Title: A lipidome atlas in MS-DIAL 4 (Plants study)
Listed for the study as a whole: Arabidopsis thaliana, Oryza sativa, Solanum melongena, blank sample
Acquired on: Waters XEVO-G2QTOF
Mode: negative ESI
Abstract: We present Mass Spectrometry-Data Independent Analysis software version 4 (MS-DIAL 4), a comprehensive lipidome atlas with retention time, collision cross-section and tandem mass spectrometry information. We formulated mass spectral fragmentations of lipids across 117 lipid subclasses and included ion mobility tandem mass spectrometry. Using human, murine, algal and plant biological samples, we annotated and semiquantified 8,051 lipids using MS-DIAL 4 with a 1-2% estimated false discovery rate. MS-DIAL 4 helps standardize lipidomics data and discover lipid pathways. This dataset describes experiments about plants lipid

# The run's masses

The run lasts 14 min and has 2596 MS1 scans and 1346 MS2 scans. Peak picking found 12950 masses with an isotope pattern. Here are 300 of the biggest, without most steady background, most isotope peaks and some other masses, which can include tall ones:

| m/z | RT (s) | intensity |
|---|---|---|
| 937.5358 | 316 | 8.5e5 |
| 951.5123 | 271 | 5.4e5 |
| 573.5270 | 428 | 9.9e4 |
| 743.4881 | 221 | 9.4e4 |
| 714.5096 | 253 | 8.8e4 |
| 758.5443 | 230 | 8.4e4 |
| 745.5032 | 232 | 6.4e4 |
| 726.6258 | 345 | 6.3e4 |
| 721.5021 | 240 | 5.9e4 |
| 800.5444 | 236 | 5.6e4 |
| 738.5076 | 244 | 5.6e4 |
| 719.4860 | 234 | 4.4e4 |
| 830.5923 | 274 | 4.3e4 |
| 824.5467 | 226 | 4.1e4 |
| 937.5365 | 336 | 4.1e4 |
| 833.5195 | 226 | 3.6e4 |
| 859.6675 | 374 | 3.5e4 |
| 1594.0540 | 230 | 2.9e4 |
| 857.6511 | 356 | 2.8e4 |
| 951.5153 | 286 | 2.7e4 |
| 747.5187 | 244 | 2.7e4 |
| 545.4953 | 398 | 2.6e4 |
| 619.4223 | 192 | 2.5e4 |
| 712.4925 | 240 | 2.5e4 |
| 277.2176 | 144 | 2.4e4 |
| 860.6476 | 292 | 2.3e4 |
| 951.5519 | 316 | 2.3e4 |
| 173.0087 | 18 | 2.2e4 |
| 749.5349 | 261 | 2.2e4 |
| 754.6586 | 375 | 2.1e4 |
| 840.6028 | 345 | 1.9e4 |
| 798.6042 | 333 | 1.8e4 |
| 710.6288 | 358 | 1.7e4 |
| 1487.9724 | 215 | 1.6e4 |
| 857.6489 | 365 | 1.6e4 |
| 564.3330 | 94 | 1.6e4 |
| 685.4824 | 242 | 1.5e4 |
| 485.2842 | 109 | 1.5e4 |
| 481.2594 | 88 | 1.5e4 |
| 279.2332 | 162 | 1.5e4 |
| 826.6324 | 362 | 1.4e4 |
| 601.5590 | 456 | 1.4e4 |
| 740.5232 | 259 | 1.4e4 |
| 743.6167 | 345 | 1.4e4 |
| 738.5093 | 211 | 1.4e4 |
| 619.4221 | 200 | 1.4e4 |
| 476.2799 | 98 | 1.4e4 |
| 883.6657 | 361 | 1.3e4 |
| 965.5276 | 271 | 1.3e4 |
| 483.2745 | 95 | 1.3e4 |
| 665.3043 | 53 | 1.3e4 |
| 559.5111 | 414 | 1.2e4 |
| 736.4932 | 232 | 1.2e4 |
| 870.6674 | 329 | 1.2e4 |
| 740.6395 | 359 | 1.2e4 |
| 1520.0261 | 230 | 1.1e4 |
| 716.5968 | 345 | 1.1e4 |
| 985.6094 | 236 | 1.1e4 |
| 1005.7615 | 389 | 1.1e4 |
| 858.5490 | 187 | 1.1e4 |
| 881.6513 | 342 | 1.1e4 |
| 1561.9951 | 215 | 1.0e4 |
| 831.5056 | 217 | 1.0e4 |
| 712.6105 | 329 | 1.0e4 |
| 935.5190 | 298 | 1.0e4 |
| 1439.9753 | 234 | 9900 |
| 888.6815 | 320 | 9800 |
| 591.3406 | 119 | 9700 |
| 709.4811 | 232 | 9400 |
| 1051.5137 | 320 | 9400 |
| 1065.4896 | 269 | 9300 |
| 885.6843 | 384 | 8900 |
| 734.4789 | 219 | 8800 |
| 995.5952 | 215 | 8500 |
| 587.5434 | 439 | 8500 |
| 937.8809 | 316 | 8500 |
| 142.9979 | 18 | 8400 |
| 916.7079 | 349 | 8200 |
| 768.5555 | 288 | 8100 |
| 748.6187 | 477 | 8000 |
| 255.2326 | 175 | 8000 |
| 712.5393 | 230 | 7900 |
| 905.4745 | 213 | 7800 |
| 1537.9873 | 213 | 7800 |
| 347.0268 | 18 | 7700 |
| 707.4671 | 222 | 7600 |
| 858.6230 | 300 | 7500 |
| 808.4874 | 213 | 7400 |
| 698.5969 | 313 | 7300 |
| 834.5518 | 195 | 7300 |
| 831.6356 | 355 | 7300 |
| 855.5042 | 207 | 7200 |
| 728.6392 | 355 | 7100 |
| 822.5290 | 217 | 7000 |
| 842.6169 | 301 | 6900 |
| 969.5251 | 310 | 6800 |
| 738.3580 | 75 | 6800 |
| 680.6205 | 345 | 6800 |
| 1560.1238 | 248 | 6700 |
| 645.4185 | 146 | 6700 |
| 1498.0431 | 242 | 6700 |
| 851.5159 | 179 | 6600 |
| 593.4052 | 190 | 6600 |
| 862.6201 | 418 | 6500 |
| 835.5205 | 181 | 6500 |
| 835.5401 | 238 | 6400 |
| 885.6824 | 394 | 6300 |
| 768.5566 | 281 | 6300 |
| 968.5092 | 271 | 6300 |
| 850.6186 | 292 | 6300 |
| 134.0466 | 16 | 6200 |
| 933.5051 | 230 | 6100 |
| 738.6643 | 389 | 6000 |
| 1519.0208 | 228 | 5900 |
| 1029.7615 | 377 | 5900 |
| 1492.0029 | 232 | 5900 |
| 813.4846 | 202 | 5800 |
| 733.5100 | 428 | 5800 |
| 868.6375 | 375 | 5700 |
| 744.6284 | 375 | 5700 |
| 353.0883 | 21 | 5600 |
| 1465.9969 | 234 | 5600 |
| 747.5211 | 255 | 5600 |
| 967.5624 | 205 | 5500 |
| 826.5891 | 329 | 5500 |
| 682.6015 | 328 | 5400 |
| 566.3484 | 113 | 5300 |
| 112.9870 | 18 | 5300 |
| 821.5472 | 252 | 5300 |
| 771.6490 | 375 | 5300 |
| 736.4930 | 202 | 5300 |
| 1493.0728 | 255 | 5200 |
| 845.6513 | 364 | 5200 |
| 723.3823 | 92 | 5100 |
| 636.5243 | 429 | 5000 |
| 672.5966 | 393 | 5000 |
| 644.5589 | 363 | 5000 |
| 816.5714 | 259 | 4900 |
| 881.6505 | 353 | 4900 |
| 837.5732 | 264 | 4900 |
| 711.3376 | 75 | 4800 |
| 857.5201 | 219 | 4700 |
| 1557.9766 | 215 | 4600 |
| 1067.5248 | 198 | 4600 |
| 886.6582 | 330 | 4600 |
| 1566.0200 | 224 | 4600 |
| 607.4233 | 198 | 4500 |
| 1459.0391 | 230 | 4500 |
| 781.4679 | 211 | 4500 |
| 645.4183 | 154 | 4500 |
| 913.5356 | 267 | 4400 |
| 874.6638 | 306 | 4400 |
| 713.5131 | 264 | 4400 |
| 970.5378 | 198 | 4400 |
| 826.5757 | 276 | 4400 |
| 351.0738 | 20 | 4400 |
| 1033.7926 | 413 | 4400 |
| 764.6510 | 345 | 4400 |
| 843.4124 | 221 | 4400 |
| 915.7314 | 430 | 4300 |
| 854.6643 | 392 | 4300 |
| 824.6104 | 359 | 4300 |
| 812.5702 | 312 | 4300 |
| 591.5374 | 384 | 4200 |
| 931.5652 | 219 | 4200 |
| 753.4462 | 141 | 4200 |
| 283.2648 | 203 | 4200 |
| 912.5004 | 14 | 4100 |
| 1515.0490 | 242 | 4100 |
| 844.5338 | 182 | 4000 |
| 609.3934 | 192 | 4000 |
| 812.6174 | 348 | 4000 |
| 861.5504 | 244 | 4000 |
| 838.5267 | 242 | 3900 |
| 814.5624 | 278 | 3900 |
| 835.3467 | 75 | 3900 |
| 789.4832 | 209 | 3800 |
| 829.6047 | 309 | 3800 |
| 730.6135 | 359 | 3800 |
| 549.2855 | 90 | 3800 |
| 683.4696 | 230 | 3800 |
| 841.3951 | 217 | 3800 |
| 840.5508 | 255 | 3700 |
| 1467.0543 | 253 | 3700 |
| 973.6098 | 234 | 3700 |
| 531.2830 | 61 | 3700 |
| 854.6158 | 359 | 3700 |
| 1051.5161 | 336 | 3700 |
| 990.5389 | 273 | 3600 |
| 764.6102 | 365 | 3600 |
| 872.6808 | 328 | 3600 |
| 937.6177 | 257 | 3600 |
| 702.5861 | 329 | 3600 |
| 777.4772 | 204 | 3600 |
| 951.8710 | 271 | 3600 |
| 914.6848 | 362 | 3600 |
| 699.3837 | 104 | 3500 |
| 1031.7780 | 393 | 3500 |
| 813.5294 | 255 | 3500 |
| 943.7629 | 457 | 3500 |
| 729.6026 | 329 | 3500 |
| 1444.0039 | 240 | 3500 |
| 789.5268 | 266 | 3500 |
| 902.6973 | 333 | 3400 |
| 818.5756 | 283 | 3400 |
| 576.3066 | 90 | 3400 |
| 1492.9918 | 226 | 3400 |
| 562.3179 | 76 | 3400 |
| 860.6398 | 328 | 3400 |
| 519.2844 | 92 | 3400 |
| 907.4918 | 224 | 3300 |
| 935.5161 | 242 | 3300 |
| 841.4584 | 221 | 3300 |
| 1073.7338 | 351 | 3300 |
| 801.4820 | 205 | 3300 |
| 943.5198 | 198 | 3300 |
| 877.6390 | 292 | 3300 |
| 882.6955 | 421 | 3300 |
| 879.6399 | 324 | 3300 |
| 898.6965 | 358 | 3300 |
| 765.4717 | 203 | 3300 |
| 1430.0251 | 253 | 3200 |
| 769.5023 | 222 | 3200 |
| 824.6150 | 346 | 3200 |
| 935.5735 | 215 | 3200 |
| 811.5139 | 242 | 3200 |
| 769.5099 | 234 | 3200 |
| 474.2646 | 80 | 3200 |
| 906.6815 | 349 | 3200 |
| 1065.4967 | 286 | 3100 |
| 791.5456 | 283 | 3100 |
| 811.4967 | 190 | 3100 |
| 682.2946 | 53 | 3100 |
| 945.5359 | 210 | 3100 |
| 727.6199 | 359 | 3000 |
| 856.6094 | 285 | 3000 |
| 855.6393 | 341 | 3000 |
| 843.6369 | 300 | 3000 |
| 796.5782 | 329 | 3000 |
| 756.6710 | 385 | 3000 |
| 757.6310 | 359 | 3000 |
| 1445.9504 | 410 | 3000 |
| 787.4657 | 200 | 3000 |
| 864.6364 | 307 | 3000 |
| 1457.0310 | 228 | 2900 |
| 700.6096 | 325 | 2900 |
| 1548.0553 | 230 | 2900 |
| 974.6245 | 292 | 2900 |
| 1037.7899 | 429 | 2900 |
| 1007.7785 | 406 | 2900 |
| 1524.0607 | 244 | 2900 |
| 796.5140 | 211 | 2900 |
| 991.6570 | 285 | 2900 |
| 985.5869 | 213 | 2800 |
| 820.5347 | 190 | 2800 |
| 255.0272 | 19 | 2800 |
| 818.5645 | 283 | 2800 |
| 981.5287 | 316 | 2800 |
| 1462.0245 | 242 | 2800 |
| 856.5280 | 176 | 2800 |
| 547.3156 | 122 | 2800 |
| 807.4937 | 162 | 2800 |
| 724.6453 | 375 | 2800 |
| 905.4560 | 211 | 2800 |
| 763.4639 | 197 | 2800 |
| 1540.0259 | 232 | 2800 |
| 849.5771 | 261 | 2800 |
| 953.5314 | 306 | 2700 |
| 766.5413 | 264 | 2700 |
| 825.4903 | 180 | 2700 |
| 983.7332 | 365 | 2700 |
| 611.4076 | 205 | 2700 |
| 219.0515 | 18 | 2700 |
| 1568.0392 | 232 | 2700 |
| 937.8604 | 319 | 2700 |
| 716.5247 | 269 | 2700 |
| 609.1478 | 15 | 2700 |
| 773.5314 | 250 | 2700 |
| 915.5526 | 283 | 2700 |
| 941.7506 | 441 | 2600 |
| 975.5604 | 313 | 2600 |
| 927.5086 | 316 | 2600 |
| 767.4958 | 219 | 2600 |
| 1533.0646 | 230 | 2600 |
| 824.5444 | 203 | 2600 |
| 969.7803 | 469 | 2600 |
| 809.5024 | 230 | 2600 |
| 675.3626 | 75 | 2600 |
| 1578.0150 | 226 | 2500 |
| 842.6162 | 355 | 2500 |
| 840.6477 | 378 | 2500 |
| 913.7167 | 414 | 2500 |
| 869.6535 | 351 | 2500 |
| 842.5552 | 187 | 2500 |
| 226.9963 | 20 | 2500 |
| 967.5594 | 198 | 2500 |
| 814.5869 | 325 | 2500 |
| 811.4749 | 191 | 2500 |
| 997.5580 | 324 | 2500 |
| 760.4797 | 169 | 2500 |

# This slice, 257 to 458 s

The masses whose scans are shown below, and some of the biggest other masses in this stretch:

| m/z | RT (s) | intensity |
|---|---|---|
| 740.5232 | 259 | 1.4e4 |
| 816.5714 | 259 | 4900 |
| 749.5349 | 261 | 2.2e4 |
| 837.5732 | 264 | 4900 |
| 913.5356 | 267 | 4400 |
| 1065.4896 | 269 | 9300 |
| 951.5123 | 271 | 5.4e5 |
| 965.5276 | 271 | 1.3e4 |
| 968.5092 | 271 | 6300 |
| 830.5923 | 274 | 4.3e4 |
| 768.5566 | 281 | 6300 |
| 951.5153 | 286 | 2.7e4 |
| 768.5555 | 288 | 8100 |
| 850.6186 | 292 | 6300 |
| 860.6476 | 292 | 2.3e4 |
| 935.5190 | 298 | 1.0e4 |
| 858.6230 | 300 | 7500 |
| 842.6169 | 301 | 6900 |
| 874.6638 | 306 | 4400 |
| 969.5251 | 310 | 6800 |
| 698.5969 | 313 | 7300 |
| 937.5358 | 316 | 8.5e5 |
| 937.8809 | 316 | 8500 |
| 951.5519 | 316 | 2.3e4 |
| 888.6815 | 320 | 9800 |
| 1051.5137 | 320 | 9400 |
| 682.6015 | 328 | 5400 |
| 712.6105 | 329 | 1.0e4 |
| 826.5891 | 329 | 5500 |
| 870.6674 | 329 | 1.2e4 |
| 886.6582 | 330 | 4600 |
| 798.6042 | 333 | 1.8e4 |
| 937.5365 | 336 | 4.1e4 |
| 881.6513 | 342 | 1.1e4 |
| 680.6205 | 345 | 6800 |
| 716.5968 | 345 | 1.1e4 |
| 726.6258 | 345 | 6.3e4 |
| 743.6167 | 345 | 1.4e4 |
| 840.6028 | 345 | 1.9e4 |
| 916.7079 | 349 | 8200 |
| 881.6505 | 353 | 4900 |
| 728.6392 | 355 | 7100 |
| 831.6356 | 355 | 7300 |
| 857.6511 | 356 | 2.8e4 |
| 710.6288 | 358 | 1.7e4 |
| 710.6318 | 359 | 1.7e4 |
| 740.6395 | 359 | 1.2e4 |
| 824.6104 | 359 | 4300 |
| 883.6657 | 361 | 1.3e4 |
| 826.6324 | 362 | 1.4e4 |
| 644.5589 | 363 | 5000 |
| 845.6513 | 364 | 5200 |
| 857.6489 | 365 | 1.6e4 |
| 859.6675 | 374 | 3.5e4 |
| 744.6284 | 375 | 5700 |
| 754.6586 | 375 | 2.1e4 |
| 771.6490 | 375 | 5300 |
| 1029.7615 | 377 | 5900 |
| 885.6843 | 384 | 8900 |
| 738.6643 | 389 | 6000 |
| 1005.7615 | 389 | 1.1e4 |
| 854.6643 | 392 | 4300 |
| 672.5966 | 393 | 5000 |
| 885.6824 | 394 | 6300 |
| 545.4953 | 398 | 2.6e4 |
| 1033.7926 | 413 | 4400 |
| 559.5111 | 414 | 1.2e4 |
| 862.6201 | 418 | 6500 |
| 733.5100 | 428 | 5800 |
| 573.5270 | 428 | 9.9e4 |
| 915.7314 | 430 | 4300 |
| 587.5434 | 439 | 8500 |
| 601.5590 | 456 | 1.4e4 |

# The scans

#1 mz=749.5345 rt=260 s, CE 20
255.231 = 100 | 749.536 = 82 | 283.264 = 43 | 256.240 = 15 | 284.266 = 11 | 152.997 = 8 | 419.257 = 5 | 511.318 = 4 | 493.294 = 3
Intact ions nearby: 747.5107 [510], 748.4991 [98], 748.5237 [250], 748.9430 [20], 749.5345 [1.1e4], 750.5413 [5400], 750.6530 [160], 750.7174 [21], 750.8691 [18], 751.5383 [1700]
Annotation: Fragments are those of a phosphatidylglycerol (or its isomer BMP). Mass fits PG 16:0_18:0, C40H79O10P, as [M-H]-.
Assigned peaks:
m/z 255.231 C16H31O2-
m/z 283.264 C18H35O2-
m/z 419.257 C21H40O6P-
m/z 749.536 C40H78O10P- precursor

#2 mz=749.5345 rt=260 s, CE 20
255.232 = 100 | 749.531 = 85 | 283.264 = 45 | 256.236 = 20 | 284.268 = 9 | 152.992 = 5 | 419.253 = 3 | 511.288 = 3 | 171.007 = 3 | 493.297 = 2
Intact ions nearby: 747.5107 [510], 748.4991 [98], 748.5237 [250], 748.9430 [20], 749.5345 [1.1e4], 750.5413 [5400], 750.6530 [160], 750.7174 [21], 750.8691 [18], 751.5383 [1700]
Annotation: C40H78O10P-; most likely C40H79O10P as [M-H]-. No structure assigned.
Assigned peaks:
m/z 255.232 C16H31O2-
m/z 283.264 C18H35O2-
m/z 749.531 C40H78O10P- precursor

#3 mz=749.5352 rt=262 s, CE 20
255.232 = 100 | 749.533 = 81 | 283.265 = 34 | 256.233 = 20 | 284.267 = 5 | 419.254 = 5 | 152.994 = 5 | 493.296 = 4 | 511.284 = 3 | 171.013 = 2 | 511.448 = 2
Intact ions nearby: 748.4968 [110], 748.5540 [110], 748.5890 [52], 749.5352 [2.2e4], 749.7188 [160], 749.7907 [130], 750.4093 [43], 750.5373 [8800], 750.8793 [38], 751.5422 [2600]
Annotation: The fragments point to phosphatidylglycerol (or its isomer BMP): PG 16:0_18:0, C40H79O10P, [M-H]-.
Assigned peaks:
m/z 255.232 C16H31O2-
m/z 283.265 C18H35O2-
m/z 749.533 C40H78O10P- precursor

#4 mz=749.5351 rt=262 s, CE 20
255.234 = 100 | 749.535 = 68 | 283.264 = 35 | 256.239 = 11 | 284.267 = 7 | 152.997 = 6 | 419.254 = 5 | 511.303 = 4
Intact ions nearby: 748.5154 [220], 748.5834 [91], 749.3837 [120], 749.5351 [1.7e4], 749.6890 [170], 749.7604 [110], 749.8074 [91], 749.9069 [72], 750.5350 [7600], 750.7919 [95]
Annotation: Lipid: PG 16:0_18:0 (C40H79O10P, [M-H]-).
Assigned peaks:
m/z 255.234 C16H31O2-
m/z 283.264 C18H35O2-
m/z 511.303 C24H48O9P-
m/z 749.535 C40H78O10P- precursor

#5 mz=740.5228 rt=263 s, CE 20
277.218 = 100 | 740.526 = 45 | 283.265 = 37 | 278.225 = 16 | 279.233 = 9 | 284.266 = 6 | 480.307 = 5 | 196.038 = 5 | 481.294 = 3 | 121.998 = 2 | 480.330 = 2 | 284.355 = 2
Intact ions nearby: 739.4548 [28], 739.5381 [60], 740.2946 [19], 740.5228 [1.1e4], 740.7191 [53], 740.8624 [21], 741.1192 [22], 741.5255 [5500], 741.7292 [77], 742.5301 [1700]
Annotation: phosphatidylethanolamine; PE 18:0_18:3; C41H76NO8P; [M-H]-.
Assigned peaks:
m/z 196.038 C5H11NO5P-
m/z 277.218 C18H29O2-
m/z 279.233 C18H31O2-
m/z 283.265 C18H35O2-
m/z 480.307 C23H47NO7P-
m/z 740.526 C41H75NO8P- precursor

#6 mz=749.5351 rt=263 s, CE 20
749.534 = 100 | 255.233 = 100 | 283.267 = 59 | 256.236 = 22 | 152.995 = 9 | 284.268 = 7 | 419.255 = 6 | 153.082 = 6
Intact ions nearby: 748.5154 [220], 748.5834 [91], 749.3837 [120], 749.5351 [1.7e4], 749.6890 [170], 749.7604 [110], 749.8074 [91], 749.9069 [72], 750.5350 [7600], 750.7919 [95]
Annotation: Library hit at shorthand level: PG 34:0 | C40H79O10P | [M-H]-.
Assigned peaks:
m/z 152.995 C3H6O5P-
m/z 255.233 C16H31O2-
m/z 419.255 C21H40O6P-
m/z 749.534 C40H78O10P- precursor

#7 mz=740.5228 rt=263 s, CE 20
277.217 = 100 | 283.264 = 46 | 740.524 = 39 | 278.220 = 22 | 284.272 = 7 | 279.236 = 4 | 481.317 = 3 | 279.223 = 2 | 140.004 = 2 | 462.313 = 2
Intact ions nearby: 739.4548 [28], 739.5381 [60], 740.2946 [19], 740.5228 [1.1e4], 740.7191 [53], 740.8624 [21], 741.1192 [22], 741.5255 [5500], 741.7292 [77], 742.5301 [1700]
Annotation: [M-H]- of PE 18:0_18:3, C41H76NO8P (rule-based lipid annotation).
Assigned peaks:
m/z 277.217 C18H29O2-
m/z 283.264 C18H35O2-
m/z 740.524 C41H75NO8P- precursor

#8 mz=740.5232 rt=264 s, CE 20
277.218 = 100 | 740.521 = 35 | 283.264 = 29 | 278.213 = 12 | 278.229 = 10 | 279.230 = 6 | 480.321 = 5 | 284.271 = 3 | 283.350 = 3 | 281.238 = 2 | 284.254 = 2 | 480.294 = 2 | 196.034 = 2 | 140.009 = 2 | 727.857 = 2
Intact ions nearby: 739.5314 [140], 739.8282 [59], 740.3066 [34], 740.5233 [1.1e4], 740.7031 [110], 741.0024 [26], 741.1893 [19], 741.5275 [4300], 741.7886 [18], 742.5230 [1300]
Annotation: C41H75NO8P-; most likely C41H76NO8P as [M-H]-. No structure assigned.
Assigned peaks:
m/z 277.218 C18H29O2-
m/z 278.213 C17H28NO2-
m/z 283.264 C18H35O2-
m/z 740.521 C41H75NO8P- precursor

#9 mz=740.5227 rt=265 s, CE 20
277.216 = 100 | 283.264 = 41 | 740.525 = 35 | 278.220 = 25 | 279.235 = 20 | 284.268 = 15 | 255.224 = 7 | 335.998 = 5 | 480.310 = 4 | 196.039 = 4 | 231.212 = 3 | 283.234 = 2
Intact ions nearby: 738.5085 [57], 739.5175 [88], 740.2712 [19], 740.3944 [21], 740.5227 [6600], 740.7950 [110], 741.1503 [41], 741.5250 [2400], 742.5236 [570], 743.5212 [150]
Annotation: Level 3: PE 18:0_18:3 | C41H76NO8P | [M-H]-.
Assigned peaks:
m/z 277.216 C18H29O2-
m/z 279.235 C18H31O2-
m/z 283.264 C18H35O2-
m/z 480.310 C23H47NO7P-
m/z 740.525 C41H75NO8P- precursor

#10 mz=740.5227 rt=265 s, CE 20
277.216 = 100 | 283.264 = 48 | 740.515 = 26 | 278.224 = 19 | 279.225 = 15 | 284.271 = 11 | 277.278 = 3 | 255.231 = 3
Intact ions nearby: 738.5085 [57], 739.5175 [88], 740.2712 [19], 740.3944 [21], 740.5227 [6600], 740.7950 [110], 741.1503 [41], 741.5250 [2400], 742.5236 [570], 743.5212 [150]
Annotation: Level 3: PE 18:0_18:3 | C41H76NO8P | [M-H]-.
Assigned peaks:
m/z 277.216 C18H29O2-
m/z 283.264 C18H35O2-
m/z 740.515 C41H75NO8P- precursor

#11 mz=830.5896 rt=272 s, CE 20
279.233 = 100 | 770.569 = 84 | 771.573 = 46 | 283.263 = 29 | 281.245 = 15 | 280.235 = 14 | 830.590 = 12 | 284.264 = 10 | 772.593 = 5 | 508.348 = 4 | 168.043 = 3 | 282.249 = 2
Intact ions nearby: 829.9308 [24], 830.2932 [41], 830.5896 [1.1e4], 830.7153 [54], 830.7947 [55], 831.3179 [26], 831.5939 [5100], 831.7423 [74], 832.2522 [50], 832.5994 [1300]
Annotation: phosphatidylcholine; PC 18:0_18:2; C44H84NO8P; [M+HCOO]-.
Assigned peaks:
m/z 279.233 C18H31O2-
m/z 283.263 C18H35O2-
m/z 770.569 C43H81NO8P-
m/z 830.590 C45H85NO10P- precursor

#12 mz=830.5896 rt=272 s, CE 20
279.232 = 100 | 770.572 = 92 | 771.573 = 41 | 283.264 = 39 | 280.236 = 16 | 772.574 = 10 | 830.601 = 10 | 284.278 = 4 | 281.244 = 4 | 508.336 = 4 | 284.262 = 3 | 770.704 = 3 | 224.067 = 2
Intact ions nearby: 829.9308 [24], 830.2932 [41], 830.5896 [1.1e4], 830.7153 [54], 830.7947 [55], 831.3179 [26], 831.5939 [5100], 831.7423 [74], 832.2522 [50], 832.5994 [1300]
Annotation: phosphatidylcholine; PC 18:0_18:2; C44H84NO8P; [M+HCOO]-.
Assigned peaks:
m/z 279.232 C18H31O2-
m/z 283.264 C18H35O2-
m/z 770.572 C43H81NO8P-
m/z 830.601 C45H85NO10P- precursor

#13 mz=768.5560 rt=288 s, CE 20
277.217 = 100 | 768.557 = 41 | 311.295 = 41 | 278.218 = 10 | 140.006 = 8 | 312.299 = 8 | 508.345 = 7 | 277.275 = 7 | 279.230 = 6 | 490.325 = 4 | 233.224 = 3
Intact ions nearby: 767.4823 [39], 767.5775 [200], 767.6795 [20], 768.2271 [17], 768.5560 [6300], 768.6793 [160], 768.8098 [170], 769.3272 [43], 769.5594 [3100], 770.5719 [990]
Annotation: C43H79NO8P-; most likely C43H80NO8P as [M-H]-. No structure assigned.
Assigned peaks:
m/z 277.217 C18H29O2-
m/z 311.295 C20H39O2-
m/z 768.557 C43H79NO8P- precursor

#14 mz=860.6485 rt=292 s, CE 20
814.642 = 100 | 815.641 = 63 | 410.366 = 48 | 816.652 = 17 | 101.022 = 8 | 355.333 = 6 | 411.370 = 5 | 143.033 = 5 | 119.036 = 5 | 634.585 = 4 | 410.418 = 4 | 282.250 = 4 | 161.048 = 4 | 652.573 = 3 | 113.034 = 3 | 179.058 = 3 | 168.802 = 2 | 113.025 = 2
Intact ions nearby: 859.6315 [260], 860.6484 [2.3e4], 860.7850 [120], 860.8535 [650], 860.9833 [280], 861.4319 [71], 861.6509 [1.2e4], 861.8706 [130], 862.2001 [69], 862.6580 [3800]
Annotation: HexCer 40:1;O4, C46H89NO10, [M+HCOO]- (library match). Sum composition; the individual chains are not resolved.
Assigned peaks:
m/z 113.025 C5H5O3-
m/z 119.036 C4H7O4-
m/z 410.366 C25H48NO3-
m/z 814.642 C46H88NO10-
m/z 816.652 C46H90NO10-

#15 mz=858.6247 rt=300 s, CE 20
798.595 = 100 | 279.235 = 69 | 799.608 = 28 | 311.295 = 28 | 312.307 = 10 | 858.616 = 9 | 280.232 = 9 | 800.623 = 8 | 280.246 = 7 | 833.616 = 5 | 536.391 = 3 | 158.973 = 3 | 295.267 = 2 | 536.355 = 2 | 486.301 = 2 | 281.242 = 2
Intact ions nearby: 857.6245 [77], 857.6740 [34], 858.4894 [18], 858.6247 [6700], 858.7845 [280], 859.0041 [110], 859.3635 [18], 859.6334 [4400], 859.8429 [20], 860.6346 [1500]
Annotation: The fragments point to phosphatidylcholine: PC 18:2_20:0, C46H88NO8P, [M+HCOO]-.
Assigned peaks:
m/z 311.295 C20H39O2-
m/z 799.608 C45H86NO8P-•
m/z 858.616 C47H89NO10P- precursor

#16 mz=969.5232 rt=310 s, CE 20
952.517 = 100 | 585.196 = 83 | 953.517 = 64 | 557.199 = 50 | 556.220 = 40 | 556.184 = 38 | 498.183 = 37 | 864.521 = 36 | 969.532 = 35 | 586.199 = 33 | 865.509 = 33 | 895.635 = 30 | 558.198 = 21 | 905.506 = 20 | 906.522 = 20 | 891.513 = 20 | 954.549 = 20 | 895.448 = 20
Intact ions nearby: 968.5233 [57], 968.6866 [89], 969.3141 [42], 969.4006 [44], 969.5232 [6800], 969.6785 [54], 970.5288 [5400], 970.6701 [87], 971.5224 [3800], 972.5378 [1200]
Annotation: Mass differences fit CH2O2 + H2O to 905.506. Formula: undetermined. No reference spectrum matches.

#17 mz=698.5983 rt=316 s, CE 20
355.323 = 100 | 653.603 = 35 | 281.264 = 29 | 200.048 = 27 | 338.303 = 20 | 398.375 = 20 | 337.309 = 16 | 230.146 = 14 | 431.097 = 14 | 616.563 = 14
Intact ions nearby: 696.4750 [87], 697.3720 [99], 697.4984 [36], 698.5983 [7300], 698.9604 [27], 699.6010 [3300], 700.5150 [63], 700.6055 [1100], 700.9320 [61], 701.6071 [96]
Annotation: Ion formula C41H80NO7-; adduct and structure open. This scan alone may not settle the call.
Assigned peaks:
m/z 337.309 C22H41O2-
m/z 355.323 C22H43O3-

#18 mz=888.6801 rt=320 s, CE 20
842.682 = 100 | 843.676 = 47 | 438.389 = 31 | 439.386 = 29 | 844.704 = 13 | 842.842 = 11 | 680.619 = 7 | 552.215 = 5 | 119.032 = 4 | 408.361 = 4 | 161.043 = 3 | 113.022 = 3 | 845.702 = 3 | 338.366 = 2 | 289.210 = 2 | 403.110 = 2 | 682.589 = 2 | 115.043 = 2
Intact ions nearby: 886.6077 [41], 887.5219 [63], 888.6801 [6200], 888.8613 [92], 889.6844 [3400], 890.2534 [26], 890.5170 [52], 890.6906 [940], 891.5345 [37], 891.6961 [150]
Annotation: Ion formula C49H94NO12-; adduct and structure open.

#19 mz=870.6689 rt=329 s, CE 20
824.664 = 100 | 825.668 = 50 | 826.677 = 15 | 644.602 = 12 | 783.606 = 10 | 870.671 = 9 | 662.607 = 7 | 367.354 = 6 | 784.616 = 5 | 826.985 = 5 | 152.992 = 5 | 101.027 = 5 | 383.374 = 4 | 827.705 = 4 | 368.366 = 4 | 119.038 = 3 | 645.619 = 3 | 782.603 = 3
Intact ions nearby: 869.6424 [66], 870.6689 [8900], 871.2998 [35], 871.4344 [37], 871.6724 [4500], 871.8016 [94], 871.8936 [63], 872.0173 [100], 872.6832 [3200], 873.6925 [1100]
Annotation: Ion formula C49H92NO11-; adduct and structure open. This scan alone may not settle the call.
Assigned peaks:
m/z 644.602 C42H78NO3-
m/z 662.607 C42H80NO4-
m/z 783.606 C48H81NO7-•
m/z 824.664 C48H90NO9-
m/z 826.677 C48H92NO9-
m/z 870.671 C49H92NO11- precursor

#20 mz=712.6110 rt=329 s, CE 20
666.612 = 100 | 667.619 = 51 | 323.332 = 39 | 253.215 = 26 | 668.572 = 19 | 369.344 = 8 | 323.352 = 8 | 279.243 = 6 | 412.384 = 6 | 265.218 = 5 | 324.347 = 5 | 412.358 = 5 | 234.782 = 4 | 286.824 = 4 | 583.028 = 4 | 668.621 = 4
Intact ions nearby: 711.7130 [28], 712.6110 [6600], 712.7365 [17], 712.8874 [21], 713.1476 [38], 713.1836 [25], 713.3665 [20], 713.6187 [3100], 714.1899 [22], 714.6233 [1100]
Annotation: Ion formula C42H82NO7-; adduct and structure open. This scan alone may not settle the call.

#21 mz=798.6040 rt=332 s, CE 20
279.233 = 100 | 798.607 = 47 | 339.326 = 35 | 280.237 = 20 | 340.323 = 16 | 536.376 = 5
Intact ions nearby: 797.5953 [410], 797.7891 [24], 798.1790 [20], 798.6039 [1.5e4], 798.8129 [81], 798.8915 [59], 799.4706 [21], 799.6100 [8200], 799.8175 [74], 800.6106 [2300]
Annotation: phosphatidylethanolamine; PE 18:2_22:0; C45H86NO8P; [M-H]-.
Assigned peaks:
m/z 279.233 C18H31O2-
m/z 339.326 C22H43O2-
m/z 340.323 C21H42NO2-
m/z 798.607 C45H85NO8P- precursor

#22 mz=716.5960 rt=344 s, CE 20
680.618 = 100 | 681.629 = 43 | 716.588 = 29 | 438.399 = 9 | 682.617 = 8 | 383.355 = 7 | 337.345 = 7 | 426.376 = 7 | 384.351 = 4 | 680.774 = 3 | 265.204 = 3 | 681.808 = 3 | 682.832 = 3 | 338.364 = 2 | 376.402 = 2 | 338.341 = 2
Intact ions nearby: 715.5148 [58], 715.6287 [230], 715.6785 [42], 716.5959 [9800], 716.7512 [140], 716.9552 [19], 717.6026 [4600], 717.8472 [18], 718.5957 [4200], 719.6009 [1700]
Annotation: C42H83ClNO5-; most likely C42H83NO5 as [M+Cl]-. No structure assigned.
Assigned peaks:
m/z 680.618 C42H82NO5-
m/z 716.588 C42H83ClNO5- precursor

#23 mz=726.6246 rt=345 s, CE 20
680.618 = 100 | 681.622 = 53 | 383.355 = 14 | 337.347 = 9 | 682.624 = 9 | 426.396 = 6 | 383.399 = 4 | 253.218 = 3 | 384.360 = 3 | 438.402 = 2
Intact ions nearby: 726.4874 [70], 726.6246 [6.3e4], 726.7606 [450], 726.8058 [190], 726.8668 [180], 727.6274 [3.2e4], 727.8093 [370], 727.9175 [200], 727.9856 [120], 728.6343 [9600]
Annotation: Elutes with scan 22, and the two masses fit one molecule, C42H83NO5, as [M+Cl]- there and [M+HCOO]- here. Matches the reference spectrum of Cer 42:1;O4: C42H83NO5, ion [M+HCOO]-.
Assigned peaks:
m/z 253.218 C16H29O2-
m/z 337.347 C23H45O-
m/z 426.396 C26H52NO3-
m/z 680.618 C42H82NO5-

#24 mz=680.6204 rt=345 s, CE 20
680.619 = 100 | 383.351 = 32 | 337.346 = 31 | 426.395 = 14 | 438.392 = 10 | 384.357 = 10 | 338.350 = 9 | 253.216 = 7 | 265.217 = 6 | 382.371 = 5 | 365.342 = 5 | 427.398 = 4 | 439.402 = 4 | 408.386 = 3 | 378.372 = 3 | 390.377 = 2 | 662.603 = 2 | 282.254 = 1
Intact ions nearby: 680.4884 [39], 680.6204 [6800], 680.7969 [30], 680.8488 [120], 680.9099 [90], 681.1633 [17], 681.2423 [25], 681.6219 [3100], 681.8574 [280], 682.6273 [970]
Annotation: Comes out with scan 23, and the two masses fit one molecule, C42H83NO5, as [M+HCOO]- there and [M-H]- here. That would make the ion C42H82NO5-.
Assigned peaks:
m/z 253.216 C16H29O2-
m/z 265.217 C17H29O2-
m/z 337.346 C23H45O-
m/z 365.342 C24H45O2-
m/z 378.372 C25H48NO-
m/z 382.371 C24H48NO2-
m/z 383.351 C24H47O3-
m/z 408.386 C26H50NO2-
m/z 426.395 C26H52NO3-
m/z 680.619 C42H82NO5- precursor

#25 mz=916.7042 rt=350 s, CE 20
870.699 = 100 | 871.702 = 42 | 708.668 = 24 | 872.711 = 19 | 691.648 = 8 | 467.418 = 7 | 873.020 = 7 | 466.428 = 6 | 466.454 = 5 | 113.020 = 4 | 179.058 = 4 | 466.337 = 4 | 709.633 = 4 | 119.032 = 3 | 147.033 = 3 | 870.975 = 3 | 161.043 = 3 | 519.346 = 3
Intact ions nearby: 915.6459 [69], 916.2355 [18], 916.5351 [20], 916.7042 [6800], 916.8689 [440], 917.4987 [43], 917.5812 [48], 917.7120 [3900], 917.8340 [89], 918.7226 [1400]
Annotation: Ion formula C51H98NO12-; adduct and structure open. Likely class: Sphingolipids.
Assigned peaks:
m/z 466.428 C29H56NO3-
m/z 708.668 C48H86NO2-
m/z 870.699 C50H96NO10-

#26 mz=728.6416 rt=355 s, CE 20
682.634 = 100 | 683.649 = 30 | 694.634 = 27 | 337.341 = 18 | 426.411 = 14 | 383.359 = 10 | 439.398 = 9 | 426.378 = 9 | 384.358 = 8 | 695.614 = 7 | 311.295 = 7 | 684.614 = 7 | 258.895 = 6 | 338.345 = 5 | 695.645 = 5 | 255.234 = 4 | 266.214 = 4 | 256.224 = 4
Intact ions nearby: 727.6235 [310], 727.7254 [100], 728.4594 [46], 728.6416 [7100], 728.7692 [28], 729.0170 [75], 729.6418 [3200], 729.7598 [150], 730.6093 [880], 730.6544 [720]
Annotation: Ion formula C43H86NO7-; adduct and structure open. This scan alone may not settle the call.
Assigned peaks:
m/z 311.295 C20H39O2-
m/z 682.634 C42H84NO5-
m/z 684.614 C41H82NO6-

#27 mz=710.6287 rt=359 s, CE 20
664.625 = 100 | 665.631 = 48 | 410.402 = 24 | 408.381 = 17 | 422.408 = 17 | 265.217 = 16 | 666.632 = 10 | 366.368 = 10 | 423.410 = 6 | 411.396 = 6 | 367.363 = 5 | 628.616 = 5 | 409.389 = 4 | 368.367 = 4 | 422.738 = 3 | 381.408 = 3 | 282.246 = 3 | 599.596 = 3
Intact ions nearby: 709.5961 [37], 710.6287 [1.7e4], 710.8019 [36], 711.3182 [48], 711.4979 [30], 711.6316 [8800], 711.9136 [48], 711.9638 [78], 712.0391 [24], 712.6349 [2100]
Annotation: Ion formula C43H84NO6-; adduct and structure open. Likely class: Sphingolipids.
Assigned peaks:
m/z 265.217 C17H29O2-
m/z 410.402 C26H52NO2-
m/z 664.625 C42H82NO4-

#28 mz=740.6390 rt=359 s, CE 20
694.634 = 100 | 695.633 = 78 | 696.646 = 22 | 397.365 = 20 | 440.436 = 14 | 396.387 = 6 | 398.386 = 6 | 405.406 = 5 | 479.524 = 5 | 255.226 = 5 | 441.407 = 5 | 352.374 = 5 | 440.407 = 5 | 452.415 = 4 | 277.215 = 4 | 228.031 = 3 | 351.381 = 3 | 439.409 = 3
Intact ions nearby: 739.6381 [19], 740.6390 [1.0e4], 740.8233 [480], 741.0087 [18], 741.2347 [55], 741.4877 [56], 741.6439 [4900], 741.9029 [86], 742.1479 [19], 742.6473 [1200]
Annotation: Ion formula C44H86NO7-; adduct and structure open. This scan alone may not settle the call.

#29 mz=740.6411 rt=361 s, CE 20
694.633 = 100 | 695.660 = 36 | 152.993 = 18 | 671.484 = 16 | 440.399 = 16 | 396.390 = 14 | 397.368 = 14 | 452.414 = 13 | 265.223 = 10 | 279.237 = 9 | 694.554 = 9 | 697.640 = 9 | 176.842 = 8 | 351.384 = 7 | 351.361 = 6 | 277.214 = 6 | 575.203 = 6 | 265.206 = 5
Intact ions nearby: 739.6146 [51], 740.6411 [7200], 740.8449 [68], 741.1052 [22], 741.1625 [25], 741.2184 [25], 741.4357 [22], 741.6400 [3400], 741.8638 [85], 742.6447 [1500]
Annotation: Ion formula C44H86NO7-; adduct and structure open.
Assigned peaks:
m/z 351.361 C24H47O-
m/z 397.368 C25H49O3-
m/z 694.633 C43H84NO5-

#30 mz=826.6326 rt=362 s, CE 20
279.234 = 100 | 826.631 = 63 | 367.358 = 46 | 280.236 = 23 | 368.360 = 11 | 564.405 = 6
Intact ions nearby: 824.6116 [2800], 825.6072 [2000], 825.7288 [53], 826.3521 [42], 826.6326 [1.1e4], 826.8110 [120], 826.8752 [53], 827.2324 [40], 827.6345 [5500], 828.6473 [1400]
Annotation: phosphatidylethanolamine; PE 18:2_24:0; C47H90NO8P; [M-H]-.
Assigned peaks:
m/z 279.234 C18H31O2-
m/z 367.358 C24H47O2-
m/z 564.405 C29H59NO7P-
m/z 826.631 C47H89NO8P- precursor

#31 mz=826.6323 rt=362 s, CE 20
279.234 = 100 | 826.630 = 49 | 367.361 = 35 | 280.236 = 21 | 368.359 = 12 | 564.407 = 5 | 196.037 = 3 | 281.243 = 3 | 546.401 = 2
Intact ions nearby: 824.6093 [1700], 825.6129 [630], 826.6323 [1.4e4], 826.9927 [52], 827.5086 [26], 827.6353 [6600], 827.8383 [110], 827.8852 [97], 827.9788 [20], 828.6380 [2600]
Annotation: Lipid: PE 18:2_24:0 (C47H90NO8P, [M-H]-).
Assigned peaks:
m/z 279.234 C18H31O2-
m/z 826.630 C47H89NO8P- precursor

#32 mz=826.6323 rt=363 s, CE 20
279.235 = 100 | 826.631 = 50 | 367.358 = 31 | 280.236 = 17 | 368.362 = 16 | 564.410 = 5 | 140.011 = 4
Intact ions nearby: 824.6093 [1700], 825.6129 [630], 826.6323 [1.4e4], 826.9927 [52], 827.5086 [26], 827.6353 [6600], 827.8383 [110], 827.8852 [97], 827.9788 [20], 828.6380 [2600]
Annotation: [M-H]- of PE 18:2_24:0, C47H90NO8P (rule-based lipid annotation).
Assigned peaks:
m/z 367.358 C24H47O2-
m/z 826.631 C47H89NO8P- precursor

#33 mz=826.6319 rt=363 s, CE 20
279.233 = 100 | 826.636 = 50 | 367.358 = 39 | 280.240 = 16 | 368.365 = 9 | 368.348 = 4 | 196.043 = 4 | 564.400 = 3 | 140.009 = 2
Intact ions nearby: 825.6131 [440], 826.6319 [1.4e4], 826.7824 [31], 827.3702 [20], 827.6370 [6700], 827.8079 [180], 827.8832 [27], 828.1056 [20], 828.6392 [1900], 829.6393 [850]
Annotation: Ion formula C47H89NO8P-; adduct and structure open.
Assigned peaks:
m/z 279.233 C18H31O2-
m/z 367.358 C24H47O2-
m/z 826.636 C47H89NO8P- precursor

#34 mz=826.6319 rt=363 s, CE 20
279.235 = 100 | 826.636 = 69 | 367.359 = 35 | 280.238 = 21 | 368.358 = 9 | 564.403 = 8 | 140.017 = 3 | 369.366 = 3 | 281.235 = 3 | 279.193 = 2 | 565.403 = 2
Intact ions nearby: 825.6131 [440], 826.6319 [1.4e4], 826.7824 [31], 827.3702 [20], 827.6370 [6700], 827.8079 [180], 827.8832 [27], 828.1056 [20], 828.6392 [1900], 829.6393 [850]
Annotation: Ion formula C47H89NO8P-; adduct and structure open. Likely class: Glycerophospholipids.
Assigned peaks:
m/z 279.235 C18H31O2-
m/z 367.359 C24H47O2-
m/z 564.403 C29H59NO7P-
m/z 826.636 C47H89NO8P- precursor

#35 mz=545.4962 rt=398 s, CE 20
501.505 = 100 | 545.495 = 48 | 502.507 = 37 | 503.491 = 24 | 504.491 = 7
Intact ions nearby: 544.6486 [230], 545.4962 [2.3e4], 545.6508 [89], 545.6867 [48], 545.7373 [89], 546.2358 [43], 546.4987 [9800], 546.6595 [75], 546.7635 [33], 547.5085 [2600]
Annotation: C36H65O3-; most likely C36H66O3 as [M-H]-. No structure assigned. Likely class: Pyrans.
Assigned peaks:
m/z 501.505 C35H65O-
m/z 545.495 C36H65O3- precursor
Possible structures for C36H66O3 [M-H]- (probability):
CCCCCCCCCCCCCCCCCCCCCCCCCCCCCCCc1cc(O)cc(=O)o1 (in silico), p=0.12
something else, p=0.88

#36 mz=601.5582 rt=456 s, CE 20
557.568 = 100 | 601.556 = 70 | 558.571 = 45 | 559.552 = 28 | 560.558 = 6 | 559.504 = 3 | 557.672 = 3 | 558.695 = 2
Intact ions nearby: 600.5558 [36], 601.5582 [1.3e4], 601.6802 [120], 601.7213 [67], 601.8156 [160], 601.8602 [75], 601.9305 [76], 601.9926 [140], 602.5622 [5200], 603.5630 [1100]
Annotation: C40H73O3-; most likely C40H74O3 as [M-H]-. No structure assigned.
Assigned peaks:
m/z 557.568 C39H73O-
m/z 601.556 C40H73O3- precursor
Possible structures for C40H74O3 [M-H]- (probability):
3-[(E)-hexatriacont-1-enyl]oxolane-2,5-dione, CCCCCCCCCCCCCCCCCCCCCCCCCCCCCCCCCCC=CC1CC(=O)OC1=O, p=0.08
CCCCCCCCCCCCCCCCCCCCCCCCCCCCCCCCCCCc1cc(O)cc(=O)o1 (in silico), p=0.04
something else, p=0.88

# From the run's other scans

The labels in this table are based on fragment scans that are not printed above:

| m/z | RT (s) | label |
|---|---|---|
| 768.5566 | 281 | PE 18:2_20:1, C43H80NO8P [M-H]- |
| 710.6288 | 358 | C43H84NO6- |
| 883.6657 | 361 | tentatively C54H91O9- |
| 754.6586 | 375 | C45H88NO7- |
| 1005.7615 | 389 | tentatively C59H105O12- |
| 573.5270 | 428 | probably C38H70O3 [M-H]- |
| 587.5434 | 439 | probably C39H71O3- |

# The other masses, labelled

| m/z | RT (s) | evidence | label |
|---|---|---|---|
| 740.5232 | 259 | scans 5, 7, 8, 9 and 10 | PE 18:0_18:3, C41H76NO8P [M-H]- |
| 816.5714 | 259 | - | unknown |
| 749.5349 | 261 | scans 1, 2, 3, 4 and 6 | PG 16:0_18:0 or its isomer BMP, C40H79O10P [M-H]- |
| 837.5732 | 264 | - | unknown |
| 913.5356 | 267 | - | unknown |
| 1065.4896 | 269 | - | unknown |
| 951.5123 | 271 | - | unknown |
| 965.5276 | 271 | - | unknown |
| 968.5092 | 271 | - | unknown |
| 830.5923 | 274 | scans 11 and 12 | PC 18:0_18:2, C44H84NO8P [M+HCOO]- |
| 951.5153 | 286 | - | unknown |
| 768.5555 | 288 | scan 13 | probably C43H80NO8P [M-H]- |
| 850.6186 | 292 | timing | probably [M+Cl]- of the molecule that gives 860.6476 (putatively HexCer 40:1;O4) |
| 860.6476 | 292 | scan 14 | putatively HexCer 40:1;O4, C46H89NO10 [M+HCOO]- |
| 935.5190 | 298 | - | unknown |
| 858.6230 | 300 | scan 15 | PC 18:2_20:0, C46H88NO8P [M+HCOO]- |
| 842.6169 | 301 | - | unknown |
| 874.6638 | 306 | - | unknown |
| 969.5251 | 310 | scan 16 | unknown |
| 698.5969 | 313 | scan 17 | probably C41H80NO7- |
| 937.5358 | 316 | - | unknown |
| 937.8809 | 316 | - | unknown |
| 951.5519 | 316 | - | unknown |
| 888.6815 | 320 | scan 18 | probably C49H94NO12- |
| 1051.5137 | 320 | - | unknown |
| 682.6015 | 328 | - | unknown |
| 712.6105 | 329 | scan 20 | probably C42H82NO7- |
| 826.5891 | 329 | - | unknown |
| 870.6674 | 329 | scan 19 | probably C49H92NO11- |
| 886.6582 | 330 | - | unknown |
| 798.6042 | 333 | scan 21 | PE 18:2_22:0, C45H86NO8P [M-H]- |
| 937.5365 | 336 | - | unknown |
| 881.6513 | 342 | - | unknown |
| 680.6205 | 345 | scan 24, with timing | probably [M-H]- of the molecule that gives 726.6258 (putatively Cer 42:1;O4) |
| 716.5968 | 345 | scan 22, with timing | probably [M+Cl]- of the molecule that gives 726.6258 (putatively Cer 42:1;O4) |
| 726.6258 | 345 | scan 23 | putatively Cer 42:1;O4, C42H83NO5 [M+HCOO]- |
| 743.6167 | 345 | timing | probably [M+NO3]- of the molecule that gives 726.6258 (putatively Cer 42:1;O4) |
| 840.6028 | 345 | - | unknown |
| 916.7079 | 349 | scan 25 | C51H98NO12- |
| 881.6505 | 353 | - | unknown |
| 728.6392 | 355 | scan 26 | probably C43H86NO7- |
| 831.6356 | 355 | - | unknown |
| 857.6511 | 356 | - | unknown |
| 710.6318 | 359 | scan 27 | C43H84NO6- |
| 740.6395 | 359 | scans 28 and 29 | probably C44H86NO7- |
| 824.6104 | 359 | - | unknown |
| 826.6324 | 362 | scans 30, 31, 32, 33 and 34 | PE 18:2_24:0, C47H90NO8P [M-H]- |
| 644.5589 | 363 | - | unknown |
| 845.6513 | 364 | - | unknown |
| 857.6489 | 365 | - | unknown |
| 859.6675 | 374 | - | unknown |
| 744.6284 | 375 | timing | probably [M+Cl]- of the molecule that gives 754.6586 (C44H87NO5) |
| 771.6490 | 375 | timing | probably [M+NO3]- of the molecule that gives 754.6586 (C44H87NO5) |
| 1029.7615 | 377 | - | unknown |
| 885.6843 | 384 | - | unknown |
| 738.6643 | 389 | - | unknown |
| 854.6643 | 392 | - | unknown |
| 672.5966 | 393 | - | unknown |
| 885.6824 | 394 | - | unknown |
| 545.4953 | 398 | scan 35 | probably C36H66O3 [M-H]- |
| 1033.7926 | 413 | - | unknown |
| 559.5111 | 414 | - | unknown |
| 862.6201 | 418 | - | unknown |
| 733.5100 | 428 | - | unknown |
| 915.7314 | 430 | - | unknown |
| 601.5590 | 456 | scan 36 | probably C40H74O3 [M-H]- |

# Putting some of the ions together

- At 292 s, 2 masses probably come from one molecule, putatively HexCer 40:1;O4 (C46H89NO10): 860.6476 [M+HCOO]- and 850.6186 [M+Cl]-.
- At 345 s, 4 masses probably come from one molecule, putatively Cer 42:1;O4 (C42H83NO5): 726.6258 [M+HCOO]-, 680.6205 [M-H]-, 716.5968 [M+Cl]- and 743.6167 [M+NO3]-.
- At 375 s, 3 masses probably come from one molecule, C44H87NO5: 754.6586 [M+HCOO]-, 744.6284 [M+Cl]- and 771.6490 [M+NO3]-.